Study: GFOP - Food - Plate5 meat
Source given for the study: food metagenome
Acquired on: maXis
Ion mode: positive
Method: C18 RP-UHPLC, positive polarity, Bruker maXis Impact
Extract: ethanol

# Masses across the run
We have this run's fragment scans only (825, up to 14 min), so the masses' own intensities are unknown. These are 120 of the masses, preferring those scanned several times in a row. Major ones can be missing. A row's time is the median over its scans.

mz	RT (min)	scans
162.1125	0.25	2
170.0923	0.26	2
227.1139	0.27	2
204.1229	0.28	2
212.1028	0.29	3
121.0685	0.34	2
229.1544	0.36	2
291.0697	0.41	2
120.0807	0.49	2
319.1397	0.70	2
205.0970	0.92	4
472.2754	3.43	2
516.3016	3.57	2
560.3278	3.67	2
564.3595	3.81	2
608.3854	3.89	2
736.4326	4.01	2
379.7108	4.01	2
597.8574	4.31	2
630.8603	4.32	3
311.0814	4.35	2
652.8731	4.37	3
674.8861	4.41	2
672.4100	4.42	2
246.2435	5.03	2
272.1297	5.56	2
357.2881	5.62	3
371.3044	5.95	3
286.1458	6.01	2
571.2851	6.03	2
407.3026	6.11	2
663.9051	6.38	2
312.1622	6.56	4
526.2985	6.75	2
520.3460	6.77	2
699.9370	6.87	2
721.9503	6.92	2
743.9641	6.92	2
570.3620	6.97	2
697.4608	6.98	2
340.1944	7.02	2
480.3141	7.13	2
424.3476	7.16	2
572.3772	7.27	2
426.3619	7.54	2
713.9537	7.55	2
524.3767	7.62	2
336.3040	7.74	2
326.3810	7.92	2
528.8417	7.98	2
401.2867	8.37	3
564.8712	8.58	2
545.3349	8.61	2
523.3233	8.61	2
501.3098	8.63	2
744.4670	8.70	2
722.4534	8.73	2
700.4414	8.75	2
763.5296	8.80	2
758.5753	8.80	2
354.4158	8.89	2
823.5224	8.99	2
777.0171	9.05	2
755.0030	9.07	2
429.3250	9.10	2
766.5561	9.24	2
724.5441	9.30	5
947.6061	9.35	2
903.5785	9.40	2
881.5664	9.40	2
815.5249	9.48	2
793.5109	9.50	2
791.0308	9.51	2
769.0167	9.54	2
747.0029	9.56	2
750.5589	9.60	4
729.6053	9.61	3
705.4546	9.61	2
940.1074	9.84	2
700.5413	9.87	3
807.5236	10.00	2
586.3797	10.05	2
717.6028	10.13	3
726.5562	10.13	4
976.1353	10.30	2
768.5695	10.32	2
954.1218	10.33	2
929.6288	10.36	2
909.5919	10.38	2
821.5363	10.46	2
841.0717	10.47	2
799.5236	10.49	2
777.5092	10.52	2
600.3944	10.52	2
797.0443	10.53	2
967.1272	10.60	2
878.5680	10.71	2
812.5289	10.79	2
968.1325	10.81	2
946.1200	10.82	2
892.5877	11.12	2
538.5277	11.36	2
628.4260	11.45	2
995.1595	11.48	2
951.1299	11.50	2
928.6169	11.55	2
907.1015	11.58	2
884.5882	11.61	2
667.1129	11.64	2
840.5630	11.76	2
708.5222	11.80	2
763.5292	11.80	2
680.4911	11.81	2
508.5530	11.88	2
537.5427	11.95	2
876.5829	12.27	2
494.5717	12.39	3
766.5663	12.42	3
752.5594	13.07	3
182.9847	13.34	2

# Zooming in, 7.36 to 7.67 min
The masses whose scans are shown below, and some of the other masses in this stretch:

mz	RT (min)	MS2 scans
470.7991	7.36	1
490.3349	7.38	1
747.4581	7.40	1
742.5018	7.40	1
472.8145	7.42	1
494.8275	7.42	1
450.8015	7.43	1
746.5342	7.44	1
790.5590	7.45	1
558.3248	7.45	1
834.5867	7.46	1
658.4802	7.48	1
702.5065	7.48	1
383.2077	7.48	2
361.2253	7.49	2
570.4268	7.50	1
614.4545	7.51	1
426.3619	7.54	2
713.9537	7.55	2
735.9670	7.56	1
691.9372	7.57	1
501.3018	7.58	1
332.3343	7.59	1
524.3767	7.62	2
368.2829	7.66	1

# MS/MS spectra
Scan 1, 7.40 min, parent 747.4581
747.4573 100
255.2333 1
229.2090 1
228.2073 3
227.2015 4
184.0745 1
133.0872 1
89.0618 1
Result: Likely formula C36H68O14 ([M+Na]+, ion C36H68NaO14+). This ion alone may not settle the call.
Peak formulas, by exact mass: m/z 227.2015 C14H27O2+ | m/z 255.2333 C16H31O2+ | m/z 747.4573 C36H68NaO14+ precursor

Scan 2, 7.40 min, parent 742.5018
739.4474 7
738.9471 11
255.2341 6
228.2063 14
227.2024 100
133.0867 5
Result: Comes out with scan 1, and the two masses fit one molecule, C36H68O14, as [M+Na]+ there and [M+NH4]+ here. So this ion is probably C36H72NO14+.
Peak formulas, by exact mass: m/z 227.2024 C14H27O2+ | m/z 255.2341 C16H31O2+

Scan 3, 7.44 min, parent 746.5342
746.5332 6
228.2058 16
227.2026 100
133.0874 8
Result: [M+NH4]+ of C36H72O14; probably CCCCCCCCCCCC(=O)OCCOCCOCCOCCOCCOCCOCCOCCOCCOCCOCCOCCO or a near isomer. Class: Fatty Acyls.
Peak formulas, by exact mass: m/z 227.2026 C14H27O2+ | m/z 746.5332 C36H76NO14+ precursor

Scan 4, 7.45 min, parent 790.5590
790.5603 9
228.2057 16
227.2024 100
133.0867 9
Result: [M+NH4]+ of C38H76O15; probably CCCCCCCCCCCC(=O)OCCOCCOCCOCCOCCOCCOCCOCCOCCOCCOCCOCCOCCO or a near isomer. Class: Fatty Acyls.
Peak formulas, by exact mass: m/z 227.2024 C14H27O2+ | m/z 790.5603 C38H80NO15+ precursor

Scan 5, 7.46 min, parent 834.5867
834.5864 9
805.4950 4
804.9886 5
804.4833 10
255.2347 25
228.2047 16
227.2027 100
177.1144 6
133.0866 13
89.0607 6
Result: [M+NH4]+ of C40H80O16; probably CCCCCCCCCCCC(=O)OCCOCCOCCOCCOCCOCCOCCOCCOCCOCCOCCOCCOCCOCCO or a near isomer. Class: Fatty Acyls.
Peak formulas, by exact mass: m/z 89.0607 C4H9O2+ | m/z 227.2027 C14H27O2+ | m/z 834.5864 C40H84NO16+ precursor

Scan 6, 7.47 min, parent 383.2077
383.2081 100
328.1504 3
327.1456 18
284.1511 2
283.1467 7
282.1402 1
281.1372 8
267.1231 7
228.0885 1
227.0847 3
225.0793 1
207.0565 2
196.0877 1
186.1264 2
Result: The ion is C18H32NaO7+. A better scan would help confirm this.

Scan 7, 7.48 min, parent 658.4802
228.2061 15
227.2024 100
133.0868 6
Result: [M+NH4]+ of C32H64O12; probably CCCCCCCCCCCC(=O)OCCOCCOCCOCCOCCOCCOCCOCCOCCOCCO or a near isomer. Class: Fatty Acyls.
Peak formulas, by exact mass: m/z 227.2024 C14H27O2+

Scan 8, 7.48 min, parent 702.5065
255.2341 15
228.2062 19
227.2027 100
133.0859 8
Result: [M+NH4]+ of C34H68O13; probably CCCCCCCCCCCC(=O)OCCOCCOCCOCCOCCOCCOCCOCCOCCOCCOCCO or a near isomer. Class: Fatty Acyls.
Peak formulas, by exact mass: m/z 227.2027 C14H27O2+ | m/z 255.2341 C16H31O2+

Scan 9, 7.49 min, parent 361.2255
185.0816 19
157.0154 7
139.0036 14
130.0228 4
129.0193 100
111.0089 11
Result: Putatively Tributyl citrate (C18H32O7, [M+H]+): CCCCOC(=O)CC(O)(CC(=O)OCCCC)C(=O)OCCCC A positional isomer or stereoisomer could give the same spectrum.
Peak formulas, by exact mass: m/z 111.0089 C5H3O3+ | m/z 129.0193 C5H5O4+ | m/z 185.0816 C9H13O4+

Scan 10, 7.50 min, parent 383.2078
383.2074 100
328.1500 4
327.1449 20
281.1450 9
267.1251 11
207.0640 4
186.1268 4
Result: Appears at about the same time as scan 9, and together they fit one molecule, C18H32O7, as [M+H]+ there and [M+Na]+ here. [M+Na]+ of C18H32O7; best candidate, uncertain: Tributyl citrate, CCCCOC(=O)CC(O)(CC(=O)OCCCC)C(=O)OCCCC. A better scan would help confirm this.
Ranked candidates for C18H32O7 [M+Na]+: Tributyl citrate, CCCCOC(=O)CC(O)(CC(=O)OCCCC)C(=O)OCCCC: 59% | tris(2-methylpropyl) 2-hydroxypropane-1,2,3-tricarboxylate, CC(C)COC(=O)CC(O)(CC(=O)OCC(C)C)C(=O)OCC(C)C: 4% | not listed: 37%
Peak formulas, by exact mass: m/z 327.1449 C14H24NaO7+ (loss of C4H8) | m/z 383.2074 C18H32NaO7+ precursor

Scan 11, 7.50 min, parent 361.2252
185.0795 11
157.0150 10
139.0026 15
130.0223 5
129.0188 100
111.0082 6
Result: Tributyl citrate, C18H32O7, [M+H]+, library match (level 2). SMILES CCCCOC(=O)CC(O)(CC(=O)OCCCC)C(=O)OCCCC Stereochemistry is not determined.
Peak formulas, by exact mass: m/z 111.0082 C5H3O3+ | m/z 129.0188 C5H5O4+ | m/z 185.0795 C9H13O4+

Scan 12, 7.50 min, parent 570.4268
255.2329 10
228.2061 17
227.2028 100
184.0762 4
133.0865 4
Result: [M+NH4]+ of C28H56O10; a weak lead is CCCCCCCCCCCC(=O)OCCOCCOCCOCCOCCOCCOCCOCCO or something close to it.
Peak formulas, by exact mass: m/z 184.0762 C12H10NO+ | m/z 227.2028 C14H27O2+ | m/z 255.2329 C16H31O2+

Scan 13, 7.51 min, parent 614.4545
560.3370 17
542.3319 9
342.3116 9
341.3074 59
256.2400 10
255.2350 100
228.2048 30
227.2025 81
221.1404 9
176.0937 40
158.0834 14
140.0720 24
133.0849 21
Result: Ion formula probably C30H64NO11+. A better scan would help confirm this. Some main peaks are unassigned, so the spectrum may be mixed.

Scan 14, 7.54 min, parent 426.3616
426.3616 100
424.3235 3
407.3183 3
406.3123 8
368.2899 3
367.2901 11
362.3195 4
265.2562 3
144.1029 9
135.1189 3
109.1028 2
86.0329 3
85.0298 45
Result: The ion is C25H48NO4+. Class: Fatty Acyls.
Peak formulas, by exact mass: m/z 85.0298 C4H5O2+ | m/z 109.1028 C8H13+ | m/z 144.1029 C7H14NO2+ | m/z 426.3616 C25H48NO4+ precursor

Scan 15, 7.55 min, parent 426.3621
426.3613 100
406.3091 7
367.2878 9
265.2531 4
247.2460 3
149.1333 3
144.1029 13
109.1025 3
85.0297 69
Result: The ion is C25H48NO4+.
Peak formulas, by exact mass: m/z 85.0297 C4H5O2+ | m/z 109.1025 C8H13+ | m/z 144.1029 C7H14NO2+ | m/z 149.1333 C11H17+ | m/z 265.2531 C18H33O+ | m/z 367.2878 C22H39O4+ (loss of C3H9N) | m/z 426.3613 C25H48NO4+ precursor

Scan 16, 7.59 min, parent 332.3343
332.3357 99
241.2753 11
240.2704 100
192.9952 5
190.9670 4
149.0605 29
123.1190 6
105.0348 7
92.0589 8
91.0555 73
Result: Ranked ion formulas (unconfirmed): C23H42N+, score 0.24. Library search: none.

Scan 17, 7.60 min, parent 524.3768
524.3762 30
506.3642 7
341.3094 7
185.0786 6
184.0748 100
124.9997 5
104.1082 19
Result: Ion formula probably C26H55NO7P+. A better scan would help confirm this.
Peak formulas, by exact mass: m/z 104.1082 C5H14NO+ | m/z 124.9997 C2H6O4P+ | m/z 506.3642 C26H53NO6P+ (loss of H2O) | m/z 524.3762 C26H55NO7P+ precursor

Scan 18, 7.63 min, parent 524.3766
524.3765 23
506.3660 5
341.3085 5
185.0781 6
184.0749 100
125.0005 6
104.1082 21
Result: Ion formula probably C26H55NO7P+. A better scan would help confirm this.
Peak formulas, by exact mass: m/z 104.1082 C5H14NO+ | m/z 125.0005 C2H6O4P+ | m/z 506.3660 C26H53NO6P+ (loss of H2O) | m/z 524.3765 C26H55NO7P+ precursor

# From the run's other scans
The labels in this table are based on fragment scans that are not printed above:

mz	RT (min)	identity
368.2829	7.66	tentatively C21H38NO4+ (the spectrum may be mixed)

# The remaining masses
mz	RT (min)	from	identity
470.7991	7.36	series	probably an ethoxylated polymer, in a series 44.026 Da apart in neutral mass
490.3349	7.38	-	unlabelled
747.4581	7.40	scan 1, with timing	probably [M+Na]+ of the molecule that gives 742.5018 (C36H68O14)
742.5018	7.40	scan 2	probably C36H68O14 [M+NH4]+
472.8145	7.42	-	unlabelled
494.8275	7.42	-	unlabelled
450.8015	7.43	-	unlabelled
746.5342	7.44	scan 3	likely CCCCCCCCCCCC(=O)OCCOCCOCCOCCOCCOCCOCCOCCOCCOCCOCCOCCO or an isomer, C36H72O14 [M+NH4]+, usually a lab contaminant
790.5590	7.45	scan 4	likely CCCCCCCCCCCC(=O)OCCOCCOCCOCCOCCOCCOCCOCCOCCOCCOCCOCCOCCO or an isomer, C38H76O15 [M+NH4]+, usually a lab contaminant
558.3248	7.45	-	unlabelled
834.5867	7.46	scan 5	likely CCCCCCCCCCCC(=O)OCCOCCOCCOCCOCCOCCOCCOCCOCCOCCOCCOCCOCCOCCO or an isomer, C40H80O16 [M+NH4]+, usually a lab contaminant
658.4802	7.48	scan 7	likely CCCCCCCCCCCC(=O)OCCOCCOCCOCCOCCOCCOCCOCCOCCOCCO or an isomer, C32H64O12 [M+NH4]+, usually a lab contaminant
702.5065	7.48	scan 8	likely CCCCCCCCCCCC(=O)OCCOCCOCCOCCOCCOCCOCCOCCOCCOCCOCCO or an isomer, C34H68O13 [M+NH4]+, usually a lab contaminant
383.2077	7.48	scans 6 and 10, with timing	probably [M+Na]+ of the molecule that gives 361.2253 (putatively Tributyl citrate), usually a lab contaminant
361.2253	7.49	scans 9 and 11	putatively Tributyl citrate, C18H32O7 [M+H]+, usually a lab contaminant
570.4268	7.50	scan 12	tentatively CCCCCCCCCCCC(=O)OCCOCCOCCOCCOCCOCCOCCOCCO or an isomer, C28H56O10 [M+NH4]+, usually a lab contaminant
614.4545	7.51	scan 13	tentatively C30H64NO11+ (the spectrum may be mixed)
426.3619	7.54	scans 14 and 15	C25H48NO4+
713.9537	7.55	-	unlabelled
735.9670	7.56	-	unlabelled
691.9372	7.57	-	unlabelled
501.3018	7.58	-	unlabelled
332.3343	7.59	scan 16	unlabelled
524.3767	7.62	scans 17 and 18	tentatively C26H55NO7P+

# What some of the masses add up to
- At 7.40 min, 2 masses probably come from one molecule, C36H68O14: 742.5018 [M+NH4]+ and 747.4581 [M+Na]+.
- At 7.49 min, 2 masses probably come from one molecule, putatively Tributyl citrate (C18H32O7), usually a lab contaminant: 361.2253 [M+H]+ and 383.2077 [M+Na]+.